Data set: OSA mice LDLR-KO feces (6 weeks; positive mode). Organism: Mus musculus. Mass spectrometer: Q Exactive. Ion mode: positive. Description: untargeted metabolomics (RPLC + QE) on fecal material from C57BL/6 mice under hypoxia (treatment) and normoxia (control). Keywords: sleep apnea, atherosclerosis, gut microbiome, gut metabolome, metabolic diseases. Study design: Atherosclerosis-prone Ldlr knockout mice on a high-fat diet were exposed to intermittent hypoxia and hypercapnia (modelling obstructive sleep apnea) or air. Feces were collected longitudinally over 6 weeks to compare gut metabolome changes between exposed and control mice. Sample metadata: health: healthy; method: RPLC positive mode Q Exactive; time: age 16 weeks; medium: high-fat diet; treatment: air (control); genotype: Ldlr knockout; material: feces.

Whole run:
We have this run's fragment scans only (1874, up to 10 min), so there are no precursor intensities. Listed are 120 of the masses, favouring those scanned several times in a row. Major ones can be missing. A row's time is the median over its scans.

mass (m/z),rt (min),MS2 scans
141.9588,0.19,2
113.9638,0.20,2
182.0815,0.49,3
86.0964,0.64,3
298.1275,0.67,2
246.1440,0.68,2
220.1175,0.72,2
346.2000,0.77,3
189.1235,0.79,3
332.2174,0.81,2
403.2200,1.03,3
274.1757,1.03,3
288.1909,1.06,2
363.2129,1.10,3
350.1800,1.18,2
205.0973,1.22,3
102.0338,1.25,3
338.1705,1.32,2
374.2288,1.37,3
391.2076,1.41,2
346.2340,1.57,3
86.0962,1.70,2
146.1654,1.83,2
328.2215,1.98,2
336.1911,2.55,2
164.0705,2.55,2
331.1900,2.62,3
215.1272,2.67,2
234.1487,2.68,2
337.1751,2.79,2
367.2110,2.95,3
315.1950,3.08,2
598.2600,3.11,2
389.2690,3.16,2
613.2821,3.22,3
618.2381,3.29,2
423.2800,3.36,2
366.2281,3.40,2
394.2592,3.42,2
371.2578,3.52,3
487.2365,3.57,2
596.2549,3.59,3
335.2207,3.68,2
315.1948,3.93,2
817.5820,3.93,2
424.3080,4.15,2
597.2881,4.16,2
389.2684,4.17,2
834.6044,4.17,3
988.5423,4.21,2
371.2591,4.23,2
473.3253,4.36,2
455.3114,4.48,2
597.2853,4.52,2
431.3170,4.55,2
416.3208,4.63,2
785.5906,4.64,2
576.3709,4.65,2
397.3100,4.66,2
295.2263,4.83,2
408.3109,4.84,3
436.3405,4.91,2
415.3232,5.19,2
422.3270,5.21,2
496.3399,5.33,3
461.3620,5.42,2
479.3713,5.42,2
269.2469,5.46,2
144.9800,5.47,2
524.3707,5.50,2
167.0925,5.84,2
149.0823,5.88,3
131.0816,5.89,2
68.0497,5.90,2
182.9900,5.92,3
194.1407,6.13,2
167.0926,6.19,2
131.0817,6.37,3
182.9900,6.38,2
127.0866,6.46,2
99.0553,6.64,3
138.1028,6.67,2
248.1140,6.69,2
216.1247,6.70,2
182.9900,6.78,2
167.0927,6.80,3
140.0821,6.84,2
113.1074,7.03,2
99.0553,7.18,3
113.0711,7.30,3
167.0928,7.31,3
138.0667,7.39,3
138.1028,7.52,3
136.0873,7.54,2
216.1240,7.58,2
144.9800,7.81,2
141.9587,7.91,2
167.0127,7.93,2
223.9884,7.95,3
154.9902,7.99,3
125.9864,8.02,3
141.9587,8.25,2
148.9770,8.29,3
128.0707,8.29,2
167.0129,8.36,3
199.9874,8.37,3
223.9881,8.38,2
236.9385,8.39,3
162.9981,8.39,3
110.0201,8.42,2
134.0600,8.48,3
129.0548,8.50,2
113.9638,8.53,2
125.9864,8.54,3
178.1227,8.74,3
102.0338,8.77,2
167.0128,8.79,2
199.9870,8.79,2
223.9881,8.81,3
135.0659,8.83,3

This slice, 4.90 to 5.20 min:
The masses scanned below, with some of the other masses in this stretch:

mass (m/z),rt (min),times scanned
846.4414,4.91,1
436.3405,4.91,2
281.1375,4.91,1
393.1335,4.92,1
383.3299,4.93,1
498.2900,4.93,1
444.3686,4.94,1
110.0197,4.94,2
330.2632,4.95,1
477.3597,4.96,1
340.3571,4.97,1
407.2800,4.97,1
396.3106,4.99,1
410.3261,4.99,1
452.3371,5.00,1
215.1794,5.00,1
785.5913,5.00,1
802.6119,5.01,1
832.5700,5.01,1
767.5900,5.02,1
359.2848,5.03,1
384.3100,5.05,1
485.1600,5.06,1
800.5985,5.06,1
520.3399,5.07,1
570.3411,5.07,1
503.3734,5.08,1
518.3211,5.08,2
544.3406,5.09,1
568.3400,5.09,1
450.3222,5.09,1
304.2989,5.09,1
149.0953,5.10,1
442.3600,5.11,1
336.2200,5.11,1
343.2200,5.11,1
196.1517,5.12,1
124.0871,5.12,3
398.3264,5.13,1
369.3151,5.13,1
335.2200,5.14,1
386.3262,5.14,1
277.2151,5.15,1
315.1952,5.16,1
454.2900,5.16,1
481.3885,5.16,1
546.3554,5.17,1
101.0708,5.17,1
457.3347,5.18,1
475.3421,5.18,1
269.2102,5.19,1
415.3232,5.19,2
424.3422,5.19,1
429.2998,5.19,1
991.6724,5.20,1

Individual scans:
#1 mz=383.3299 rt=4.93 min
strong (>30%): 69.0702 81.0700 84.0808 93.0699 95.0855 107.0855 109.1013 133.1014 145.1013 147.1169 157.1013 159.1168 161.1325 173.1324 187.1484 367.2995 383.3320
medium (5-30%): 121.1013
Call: Low-mass fragments fit 173.1324 C13H17+, 161.1325 C12H17+, 159.1168 C12H15+, 157.1013 C12H13+, 147.1169 C11H15+, 145.1013 C11H13+, 133.1014 C10H13+, 121.1013 C9H13+, 109.1013 C8H13+, 107.0855 C8H11+, 95.0855 C7H11+, 93.0699 C7H9+, 84.0808 C5H10N+, 81.0700 C6H9+, 69.0702 C5H9+. Possible markers: 84.0808 (lysine or pipecolate immonium). No formula scored well. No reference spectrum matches.

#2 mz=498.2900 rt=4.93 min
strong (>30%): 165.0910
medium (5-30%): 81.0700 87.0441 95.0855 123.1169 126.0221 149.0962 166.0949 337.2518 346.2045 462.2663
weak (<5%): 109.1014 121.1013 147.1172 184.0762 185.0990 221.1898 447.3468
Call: Ion C26H44NO6S+, likely [M+H]+ of C26H43NO6S; structure open. Estimated probability 0.85. Class: Prenol lipids.
Structure candidates for C26H43NO6S [M+H]+, most likely first: Cc1c(C)c2c(c(C)c1O)CCC(C)(CCCC(C)CCCC(C)C(=O)NCCS(=O)(=O)O)O2 (in silico) (0.15); none of these (0.85)
Assigned peaks: 81.0700 C6H9+; 87.0441 C4H7O2+; 95.0855 C7H11+; 109.1014 C8H13+; 123.1169 C9H15+; 126.0221 C2H8NO3S+; 149.0962 C10H13O+; 165.0910 C10H13O2+; 184.0762 C12H10NO+; 337.2518 C24H33O+; 346.2045 C17H32NO4S+; 462.2663 C26H40NO4S+ (loss of 2 H2O)

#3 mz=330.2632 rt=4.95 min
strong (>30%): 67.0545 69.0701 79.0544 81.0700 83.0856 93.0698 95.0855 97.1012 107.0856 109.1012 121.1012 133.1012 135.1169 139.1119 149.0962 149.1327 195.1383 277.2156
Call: Composition C18H36NO4+; not identified further. Estimated probability 1.00.
Assigned peaks: 67.0545 C5H7+; 69.0701 C5H9+; 79.0544 C6H7+; 81.0700 C6H9+; 83.0856 C6H11+; 93.0698 C7H9+; 95.0855 C7H11+; 97.1012 C7H13+; 107.0856 C8H11+; 109.1012 C8H13+; 121.1012 C9H13+; 133.1012 C10H13+; 135.1169 C10H15+; 139.1119 C9H15O+; 149.0962 C10H13O+; 149.1327 C11H17+; 277.2156 C18H29O2+ (loss of 2 H2O + NH3)

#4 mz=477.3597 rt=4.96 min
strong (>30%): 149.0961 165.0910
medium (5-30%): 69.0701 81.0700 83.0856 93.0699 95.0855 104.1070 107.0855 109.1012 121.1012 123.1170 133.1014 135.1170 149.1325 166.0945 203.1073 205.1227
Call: Ion C29H49O5+, likely [M+H]+ of C29H48O5; structure open. Estimated probability 0.90. Class: Prenol lipids.
Structure candidates for C29H48O5 [M+H]+, most likely first: CC1=C(C)C(=O)C(CCC(C)(O)CCCC(C)CCCC(C)CCCC(C)C(=O)O)=C(C)C1=O (0.12); Cc1c(C)c2c(c(C)c1O)CCC(C)(CCCC(C)CCCC(C)(O)CCCC(C)C(=O)O)O2 (in silico) (0.09); Cc1c(C)c2c(c(C)c1O)C=CC(C)(CCCC(CO)CCCC(CO)CCCC(C)CO)O2 (0.04); none of these (0.75)
Assigned peaks: 69.0701 C5H9+; 81.0700 C6H9+; 83.0856 C6H11+; 93.0699 C7H9+; 95.0855 C7H11+; 107.0855 C8H11+; 109.1012 C8H13+; 121.1012 C9H13+; 123.1170 C9H15+; 133.1014 C10H13+; 135.1170 C10H15+; 149.0961 C10H13O+; 149.1325 C11H17+; 165.0910 C10H13O2+; 203.1073 C13H15O2+; 205.1227 C13H17O2+

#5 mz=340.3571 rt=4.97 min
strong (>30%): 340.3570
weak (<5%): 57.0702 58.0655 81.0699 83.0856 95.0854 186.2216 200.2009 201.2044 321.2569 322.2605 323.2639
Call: Composition C22H46NO+; not identified further. Estimated probability 1.00.
Assigned peaks: 57.0702 C4H9+; 58.0655 C3H8N+; 81.0699 C6H9+; 83.0856 C6H11+; 95.0854 C7H11+; 186.2216 C12H28N+; 200.2009 C12H26NO+; 340.3570 C22H46NO+ (precursor)

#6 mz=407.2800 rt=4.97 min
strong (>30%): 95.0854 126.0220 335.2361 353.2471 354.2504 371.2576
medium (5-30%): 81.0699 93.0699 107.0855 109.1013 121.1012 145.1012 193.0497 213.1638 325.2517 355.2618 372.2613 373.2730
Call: Ion C24H39O5+, likely [M+H]+ of C24H38O5; structure open. Estimated probability 0.97.
Assigned peaks: 81.0699 C6H9+; 93.0699 C7H9+; 95.0854 C7H11+; 107.0855 C8H11+; 109.1013 C8H13+; 121.1012 C9H13+; 145.1012 C11H13+; 193.0497 C10H9O4+; 213.1638 C16H21+; 325.2517 C23H33O+; 335.2361 C24H31O+; 353.2471 C24H33O2+ (loss of 3 H2O); 371.2576 C24H35O3+ (loss of 2 H2O)

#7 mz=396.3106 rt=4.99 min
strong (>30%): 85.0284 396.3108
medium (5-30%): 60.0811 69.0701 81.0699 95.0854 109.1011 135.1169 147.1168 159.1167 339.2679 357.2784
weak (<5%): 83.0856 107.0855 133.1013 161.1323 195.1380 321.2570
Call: Composition C23H42NO4+; not identified further. Estimated probability 1.00. Class: Fatty Acyls.
Assigned peaks: 60.0811 C3H10N+; 69.0701 C5H9+; 81.0699 C6H9+; 83.0856 C6H11+; 85.0284 C4H5O2+; 95.0854 C7H11+; 107.0855 C8H11+; 109.1011 C8H13+; 133.1013 C10H13+; 135.1169 C10H15+; 147.1168 C11H15+; 159.1167 C12H15+; 161.1323 C12H17+; 195.1380 C12H19O2+; 396.3108 C23H42NO4+ (precursor)

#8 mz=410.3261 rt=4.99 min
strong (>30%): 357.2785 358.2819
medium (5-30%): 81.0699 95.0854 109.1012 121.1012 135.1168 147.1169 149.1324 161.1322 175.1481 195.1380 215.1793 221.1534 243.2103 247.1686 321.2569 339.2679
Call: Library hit: Deoxycholic acid; C24H40O4; [M+NH4]+; CC(CCC(=O)O)C1CCC2C3CCC4CC(O)CCC4(C)C3CC(O)C12C. Could also be ChenoDeoxyCholic acid (CC(CCC(=O)O)C1CCC2C3C(O)CC4CC(O)CCC4(C)C3CCC12C).
Assigned peaks: 81.0699 C6H9+; 95.0854 C7H11+; 109.1012 C8H13+; 121.1012 C9H13+; 135.1168 C10H15+; 147.1169 C11H15+; 149.1324 C11H17+; 161.1322 C12H17+; 175.1481 C13H19+; 195.1380 C12H19O2+; 215.1793 C16H23+; 221.1534 C14H21O2+; 321.2569 C24H33+; 339.2679 C24H35O+; 357.2785 C24H37O2+ (loss of 2 H2O + NH3)

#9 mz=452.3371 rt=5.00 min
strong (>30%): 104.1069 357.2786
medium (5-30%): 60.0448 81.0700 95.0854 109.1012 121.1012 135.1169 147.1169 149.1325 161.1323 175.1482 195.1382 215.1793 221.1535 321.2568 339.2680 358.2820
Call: Composition C26H46NO5+; not identified further. Estimated probability 0.99.
Assigned peaks: 81.0700 C6H9+; 95.0854 C7H11+; 109.1012 C8H13+; 121.1012 C9H13+; 135.1169 C10H15+; 147.1169 C11H15+; 149.1325 C11H17+; 161.1323 C12H17+; 175.1482 C13H19+; 195.1382 C12H19O2+; 215.1793 C16H23+; 221.1535 C14H21O2+; 321.2568 C24H33+; 339.2680 C24H35O+; 357.2786 C24H37O2+

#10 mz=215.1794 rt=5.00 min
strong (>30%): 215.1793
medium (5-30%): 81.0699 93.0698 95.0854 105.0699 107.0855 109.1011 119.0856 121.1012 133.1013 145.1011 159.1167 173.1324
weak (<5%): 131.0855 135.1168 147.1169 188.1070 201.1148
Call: Composition C16H23+; not identified further. Estimated probability 1.00.
Assigned peaks: 81.0699 C6H9+; 93.0698 C7H9+; 95.0854 C7H11+; 105.0699 C8H9+; 107.0855 C8H11+; 109.1011 C8H13+; 119.0856 C9H11+ (loss of C7H12); 121.1012 C9H13+ (loss of C7H10); 131.0855 C10H11+ (loss of C6H12); 133.1013 C10H13+ (loss of C6H10); 135.1168 C10H15+ (loss of C6H8); 145.1011 C11H13+ (loss of C5H10); 147.1169 C11H15+ (loss of C5H8); 159.1167 C12H15+ (loss of C4H8); 173.1324 C13H17+ (loss of C3H6); 215.1793 C16H23+ (precursor)

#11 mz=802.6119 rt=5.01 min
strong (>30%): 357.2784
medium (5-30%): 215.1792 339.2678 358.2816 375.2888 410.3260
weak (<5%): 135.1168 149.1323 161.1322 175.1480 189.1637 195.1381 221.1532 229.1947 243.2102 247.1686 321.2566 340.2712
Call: Composition C48H84NO8+; not identified further. Another ion of the same compound would help confirm this. Estimated probability 0.95.
Assigned peaks: 135.1168 C10H15+; 195.1381 C12H19O2+; 215.1792 C16H23+; 221.1532 C14H21O2+; 321.2566 C24H33+; 339.2678 C24H35O+; 357.2784 C24H37O2+; 375.2888 C24H39O3+; 410.3260 C24H44NO4+

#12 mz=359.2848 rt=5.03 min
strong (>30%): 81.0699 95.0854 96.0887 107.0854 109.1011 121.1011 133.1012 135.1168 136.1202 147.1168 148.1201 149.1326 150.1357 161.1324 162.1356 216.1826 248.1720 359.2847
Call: Low-mass fragments fit 149.1326 C11H17+, 147.1168 C11H15+, 135.1168 C10H15+, 133.1012 C10H13+, 121.1011 C9H13+, 109.1011 C8H13+, 107.0854 C8H11+, 95.0854 C7H11+, 81.0699 C6H9+. No formula scored well. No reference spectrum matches.

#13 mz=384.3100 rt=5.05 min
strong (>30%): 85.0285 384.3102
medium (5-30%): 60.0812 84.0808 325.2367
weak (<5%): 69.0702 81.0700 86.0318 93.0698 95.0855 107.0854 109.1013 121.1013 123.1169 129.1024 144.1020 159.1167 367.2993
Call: Level 3: CAR 15:1 | C22H41NO4 | [M+H]+.
Assigned peaks: 60.0812 C3H10N+; 81.0700 C6H9+; 84.0808 C5H10N+; 85.0285 C4H5O2+; 109.1013 C8H13+; 325.2367 C19H33O4+ (loss of C3H9N); 384.3102 C22H42NO4+ (precursor)

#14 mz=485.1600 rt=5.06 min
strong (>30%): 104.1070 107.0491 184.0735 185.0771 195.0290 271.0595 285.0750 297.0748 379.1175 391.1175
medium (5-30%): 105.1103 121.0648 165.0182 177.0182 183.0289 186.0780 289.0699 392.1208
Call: Low-mass fragments fit 104.1070 C5H14NO+. Possible markers: 104.1070 (choline). No formula scored well. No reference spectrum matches.

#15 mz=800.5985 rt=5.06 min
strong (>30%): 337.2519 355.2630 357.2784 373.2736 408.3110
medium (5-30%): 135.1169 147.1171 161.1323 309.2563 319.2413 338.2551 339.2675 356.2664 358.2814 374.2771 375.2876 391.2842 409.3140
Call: Ion formula probably C48H82NO8+. Another ion of the same compound would help confirm this. Estimated probability 0.60.
Assigned peaks: 135.1169 C10H15+; 147.1171 C11H15+; 161.1323 C12H17+; 309.2563 C23H33+; 319.2413 C24H31+; 337.2519 C24H33O+; 339.2675 C24H35O+; 355.2630 C24H35O2+; 357.2784 C24H37O2+; 373.2736 C24H37O3+; 375.2876 C24H39O3+; 391.2842 C24H39O4+; 408.3110 C24H42NO4+

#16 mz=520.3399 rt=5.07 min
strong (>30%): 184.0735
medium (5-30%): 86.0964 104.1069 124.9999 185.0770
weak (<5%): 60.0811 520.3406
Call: lysophosphatidylcholine; LPC 18:2; C26H50NO7P; [M+H]+.
Assigned peaks: 86.0964 C5H12N+; 104.1069 C5H14NO+; 124.9999 C2H6O4P+; 184.0735 C5H15NO4P+; 520.3406 C26H51NO7P+ (precursor)

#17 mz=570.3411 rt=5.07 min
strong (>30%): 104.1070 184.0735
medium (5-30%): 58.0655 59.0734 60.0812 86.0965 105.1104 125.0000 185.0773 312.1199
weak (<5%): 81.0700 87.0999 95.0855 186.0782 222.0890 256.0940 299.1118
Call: A weak lead: LPC 18:1;O3, C26H52NO10P, [M+H]+. A better scan would help confirm this. Estimated probability 0.75.
Assigned peaks: 58.0655 C3H8N+; 60.0812 C3H10N+; 86.0965 C5H12N+; 104.1070 C5H14NO+; 125.0000 C2H6O4P+; 184.0735 C5H15NO4P+; 299.1118 C14H19O7+; 312.1199 C11H23NO7P+

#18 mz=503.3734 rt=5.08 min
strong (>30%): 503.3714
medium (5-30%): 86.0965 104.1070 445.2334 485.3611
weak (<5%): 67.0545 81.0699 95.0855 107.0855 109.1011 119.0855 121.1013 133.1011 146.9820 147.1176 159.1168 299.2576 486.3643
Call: Precursor loses H2O to 485.3611. Low-mass fragments fit 159.1168 C12H15+, 147.1176 C11H15+, 133.1011 C10H13+, 121.1013 C9H13+, 119.0855 C9H11+, 109.1011 C8H13+, 107.0855 C8H11+, 104.1070 C5H14NO+, 95.0855 C7H11+, 86.0965 C5H12N+, 81.0699 C6H9+, 67.0545 C5H7+. Possible markers: 104.1070 (choline), 86.0965 (leucine or isoleucine immonium). No formula scored well. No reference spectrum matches.

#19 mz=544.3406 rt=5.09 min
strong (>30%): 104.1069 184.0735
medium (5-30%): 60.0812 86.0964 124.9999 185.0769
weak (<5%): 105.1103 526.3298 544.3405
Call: lysophosphatidylcholine; LPC 20:4; C28H50NO7P; [M+H]+.
Assigned peaks: 60.0812 C3H10N+; 86.0964 C5H12N+; 104.1069 C5H14NO+; 124.9999 C2H6O4P+; 184.0735 C5H15NO4P+; 544.3405 C28H51NO7P+ (precursor)

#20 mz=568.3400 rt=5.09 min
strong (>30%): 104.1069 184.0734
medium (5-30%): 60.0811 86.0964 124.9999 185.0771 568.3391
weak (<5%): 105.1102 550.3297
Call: LPC 22:6, C30H50NO7P, [M+H]+; lysophosphatidylcholine by its class-specific fragments.
Assigned peaks: 60.0811 C3H10N+; 86.0964 C5H12N+; 104.1069 C5H14NO+; 124.9999 C2H6O4P+; 184.0734 C5H15NO4P+; 568.3391 C30H51NO7P+ (precursor)

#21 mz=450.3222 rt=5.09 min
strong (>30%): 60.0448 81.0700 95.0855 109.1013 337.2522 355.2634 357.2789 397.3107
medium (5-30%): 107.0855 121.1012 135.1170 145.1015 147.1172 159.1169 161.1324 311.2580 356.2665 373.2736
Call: Composition C26H44NO5+; not identified further. Estimated probability 0.99. Class: Steroids and steroid derivatives.
Assigned peaks: 60.0448 C2H6NO+; 81.0700 C6H9+; 95.0855 C7H11+; 107.0855 C8H11+; 109.1013 C8H13+; 121.1012 C9H13+; 135.1170 C10H15+; 145.1015 C11H13+; 147.1172 C11H15+; 159.1169 C12H15+; 161.1324 C12H17+; 311.2580 C19H35O3+; 337.2522 C24H33O+; 355.2634 C24H35O2+; 357.2789 C24H37O2+ (loss of C2H7NO3); 373.2736 C24H37O3+ (loss of C2H7NO2)

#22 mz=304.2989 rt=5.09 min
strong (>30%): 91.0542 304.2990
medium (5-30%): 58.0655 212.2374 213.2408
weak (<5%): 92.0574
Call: Benzododecinium, CCCCCCCCCCCC[N+](C)(C)Cc1ccccc1 or a close isomer (C21H38N, [M]+). Estimated probability 0.97.
Assigned peaks: 58.0655 C3H8N+; 91.0542 C7H7+; 212.2374 C14H30N+ (loss of C7H8); 304.2990 C21H38N+ (precursor)

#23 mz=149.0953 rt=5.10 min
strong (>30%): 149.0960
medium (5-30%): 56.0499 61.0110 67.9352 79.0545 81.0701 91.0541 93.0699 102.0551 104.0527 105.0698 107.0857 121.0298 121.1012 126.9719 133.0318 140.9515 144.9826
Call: Composition C10H13O+; not identified further.

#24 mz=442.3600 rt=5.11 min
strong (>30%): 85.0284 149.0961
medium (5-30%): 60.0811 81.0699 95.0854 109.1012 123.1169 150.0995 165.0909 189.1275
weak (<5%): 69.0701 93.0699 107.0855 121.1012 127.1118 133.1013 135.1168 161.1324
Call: Low-mass fragments fit 123.1169 C9H15+, 109.1012 C8H13+, 95.0854 C7H11+, 85.0284 C4H5O2+, 81.0699 C6H9+, 60.0811 C3H10N+. Possible markers: 85.0284 (the acylcarnitine marker). No formula scored well. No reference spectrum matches.

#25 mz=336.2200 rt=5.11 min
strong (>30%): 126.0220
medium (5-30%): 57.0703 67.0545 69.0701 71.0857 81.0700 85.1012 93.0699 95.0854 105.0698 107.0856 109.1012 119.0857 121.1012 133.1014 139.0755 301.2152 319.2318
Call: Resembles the [M+H]+ spectrum of FA 14:1 amide of taurine (m/z 334.2047); the precursor differs by +H2. Ion C16H34NO4S+, neutral C16H33NO4S. The link is tentative.
Assigned peaks: 57.0703 C4H9+; 67.0545 C5H7+; 69.0701 C5H9+; 71.0857 C5H11+; 81.0700 C6H9+; 85.1012 C6H13+; 93.0699 C7H9+; 95.0854 C7H11+; 107.0856 C8H11+; 109.1012 C8H13+; 121.1012 C9H13+; 126.0220 C2H8NO3S+

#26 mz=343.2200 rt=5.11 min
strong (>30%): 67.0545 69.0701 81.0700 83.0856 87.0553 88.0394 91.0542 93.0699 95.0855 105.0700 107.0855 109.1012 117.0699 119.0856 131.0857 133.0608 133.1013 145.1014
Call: Low-mass fragments fit 145.1014 C11H13+, 133.1013 C10H13+, 131.0857 C10H11+, 119.0856 C9H11+, 117.0699 C9H9+, 109.1012 C8H13+, 107.0855 C8H11+, 105.0700 C8H9+, 95.0855 C7H11+, 93.0699 C7H9+, 91.0542 C7H7+, 88.0394 C3H6NO2+, 87.0553 C3H7N2O+, 83.0856 C6H11+, 81.0700 C6H9+, 69.0701 C5H9+, 67.0545 C5H7+. Possible markers: 91.0542 (benzyl or tropylium). Candidate ion formulas, none certain: C17H31N2O5+ 0.10. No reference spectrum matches.

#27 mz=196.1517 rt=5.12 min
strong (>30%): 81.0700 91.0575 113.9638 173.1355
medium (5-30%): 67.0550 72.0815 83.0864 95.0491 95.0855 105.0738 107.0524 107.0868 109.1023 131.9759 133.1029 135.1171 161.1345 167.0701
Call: No formula scored well. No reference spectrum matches.

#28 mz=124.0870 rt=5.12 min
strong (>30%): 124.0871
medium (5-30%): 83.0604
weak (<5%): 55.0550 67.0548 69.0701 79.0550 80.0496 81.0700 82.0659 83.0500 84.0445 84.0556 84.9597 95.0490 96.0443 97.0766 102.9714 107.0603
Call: Composition C6H10N3+; not identified further. Estimated probability 1.00. Class: Diazines.
Assigned peaks: 55.0550 C4H7+ (loss of C2H3N3); 67.0548 C5H7+ (loss of CH3N3); 69.0701 C5H9+ (loss of CHN3); 80.0496 C5H6N+ (loss of CH4N2); 82.0659 C5H8N+ (loss of CH2N2); 83.0604 C4H7N2+ (loss of C2H3N); 84.0556 C3H6N3+ (loss of C3H4); 97.0766 C5H9N2+ (loss of HCN); 107.0603 C6H7N2+ (loss of NH3); 124.0871 C6H10N3+ (precursor)

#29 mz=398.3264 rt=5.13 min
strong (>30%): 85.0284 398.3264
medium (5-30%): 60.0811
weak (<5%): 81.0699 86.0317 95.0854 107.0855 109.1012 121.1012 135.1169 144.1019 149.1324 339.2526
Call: Fragments are those of a acylcarnitine. Mass fits CAR 16:1, C23H43NO4, as [M+H]+.
Assigned peaks: 60.0811 C3H10N+; 85.0284 C4H5O2+; 398.3264 C23H44NO4+ (precursor)

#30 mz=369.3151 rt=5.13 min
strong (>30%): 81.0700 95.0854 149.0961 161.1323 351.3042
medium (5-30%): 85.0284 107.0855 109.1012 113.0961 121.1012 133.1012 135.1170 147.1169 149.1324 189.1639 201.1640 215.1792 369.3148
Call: Composition C26H41O+; not identified further. Estimated probability 1.00. Class: Steroids and steroid derivatives.
Assigned peaks: 81.0700 C6H9+; 95.0854 C7H11+; 107.0855 C8H11+; 109.1012 C8H13+; 113.0961 C7H13O+; 121.1012 C9H13+; 133.1012 C10H13+; 135.1170 C10H15+; 147.1169 C11H15+; 149.0961 C10H13O+; 149.1324 C11H17+; 161.1323 C12H17+; 189.1639 C14H21+; 201.1640 C15H21+; 215.1792 C16H23+; 351.3042 C26H39+ (loss of H2O); 369.3148 C26H41O+ (precursor)

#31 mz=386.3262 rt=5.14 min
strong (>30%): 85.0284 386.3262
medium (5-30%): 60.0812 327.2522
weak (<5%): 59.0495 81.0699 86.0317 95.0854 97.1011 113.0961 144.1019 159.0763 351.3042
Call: acylcarnitine; CAR 15:0; C22H43NO4; [M+H]+. Branching and the place of the chain on the backbone are not determined.
Assigned peaks: 60.0812 C3H10N+; 85.0284 C4H5O2+; 327.2522 C19H35O4+ (loss of C3H9N); 386.3262 C22H44NO4+ (precursor)

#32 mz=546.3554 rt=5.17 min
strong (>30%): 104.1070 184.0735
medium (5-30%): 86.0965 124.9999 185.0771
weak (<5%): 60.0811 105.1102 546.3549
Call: Level 3: LPC 20:3 | C28H52NO7P | [M+H]+.
Assigned peaks: 60.0811 C3H10N+; 86.0965 C5H12N+; 104.1070 C5H14NO+; 124.9999 C2H6O4P+; 184.0735 C5H15NO4P+; 546.3549 C28H53NO7P+ (precursor)

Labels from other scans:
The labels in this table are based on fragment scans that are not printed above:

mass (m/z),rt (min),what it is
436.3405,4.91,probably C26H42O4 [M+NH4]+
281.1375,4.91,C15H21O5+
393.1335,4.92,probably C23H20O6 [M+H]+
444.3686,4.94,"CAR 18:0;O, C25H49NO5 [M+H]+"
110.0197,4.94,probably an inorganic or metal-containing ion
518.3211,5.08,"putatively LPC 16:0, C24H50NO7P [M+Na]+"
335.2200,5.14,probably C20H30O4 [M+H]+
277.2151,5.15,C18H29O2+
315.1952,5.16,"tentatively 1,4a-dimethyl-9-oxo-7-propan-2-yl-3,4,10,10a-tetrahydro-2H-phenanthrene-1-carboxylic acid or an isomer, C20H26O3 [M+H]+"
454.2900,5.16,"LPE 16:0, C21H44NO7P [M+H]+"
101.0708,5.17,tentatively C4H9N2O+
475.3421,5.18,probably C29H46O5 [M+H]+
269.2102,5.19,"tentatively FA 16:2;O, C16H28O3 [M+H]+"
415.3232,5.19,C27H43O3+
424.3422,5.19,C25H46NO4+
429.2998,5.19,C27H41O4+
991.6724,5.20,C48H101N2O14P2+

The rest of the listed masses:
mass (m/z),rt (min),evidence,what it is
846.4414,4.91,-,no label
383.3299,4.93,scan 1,no label
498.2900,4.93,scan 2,probably C26H43NO6S [M+H]+
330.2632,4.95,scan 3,C18H36NO4+
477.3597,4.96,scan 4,probably C29H48O5 [M+H]+
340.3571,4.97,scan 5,C22H46NO+
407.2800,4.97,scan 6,probably C24H38O5 [M+H]+
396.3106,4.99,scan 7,C23H42NO4+
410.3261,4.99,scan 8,"putatively Deoxycholic acid or an isomer, C24H40O4 [M+NH4]+"
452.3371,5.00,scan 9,C26H46NO5+
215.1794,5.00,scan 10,C16H23+
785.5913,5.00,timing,probably [2M+H]+ of the molecule that gives 410.3261 (putatively Deoxycholic acid or an isomer)
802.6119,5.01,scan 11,probably C48H84NO8+
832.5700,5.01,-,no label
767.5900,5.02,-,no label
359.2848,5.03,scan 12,no label
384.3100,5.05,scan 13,"CAR 15:1, C22H41NO4 [M+H]+"
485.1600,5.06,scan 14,no label
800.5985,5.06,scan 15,tentatively C48H82NO8+
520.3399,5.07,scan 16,"LPC 18:2, C26H50NO7P [M+H]+"
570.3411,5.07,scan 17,"tentatively LPC 18:1;O3, C26H52NO10P [M+H]+"
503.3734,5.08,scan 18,no label
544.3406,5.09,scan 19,"LPC 20:4, C28H50NO7P [M+H]+"
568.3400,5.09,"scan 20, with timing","LPC 22:6, C30H50NO7P [M+H]+, though it may just be [M+Na]+ of the molecule that gives 546.3554 (LPC 20:3)"
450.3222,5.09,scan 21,C26H44NO5+
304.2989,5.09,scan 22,"Benzododecinium or an isomer, C21H38N [M]+, usually a lab contaminant"
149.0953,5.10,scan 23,probably C10H13O+
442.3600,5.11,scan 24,no label
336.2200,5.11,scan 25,probably C16H33NO4S [M+H]+
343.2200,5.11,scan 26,no label
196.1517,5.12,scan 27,no label
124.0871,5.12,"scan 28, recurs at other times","C6H10N3+ (perhaps background, or a peak's tail)"
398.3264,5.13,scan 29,"CAR 16:1, C23H43NO4 [M+H]+"
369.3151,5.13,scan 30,C26H41O+
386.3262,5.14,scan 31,"CAR 15:0, C22H43NO4 [M+H]+"
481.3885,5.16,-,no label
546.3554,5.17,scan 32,"LPC 20:3, C28H52NO7P [M+H]+"
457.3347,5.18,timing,probably [M+H-H2O]+ of the molecule that gives 475.3421 (C29H46O5)

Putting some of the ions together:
- At 4.99 min, 2 masses probably come from one molecule, putatively Deoxycholic acid or an isomer (C24H40O4): 410.3261 [M+NH4]+ and 785.5913 [2M+H]+.
- At 5.18 min, 2 masses probably come from one molecule, C29H46O5: 475.3421 [M+H]+ and 457.3347 [M+H-H2O]+.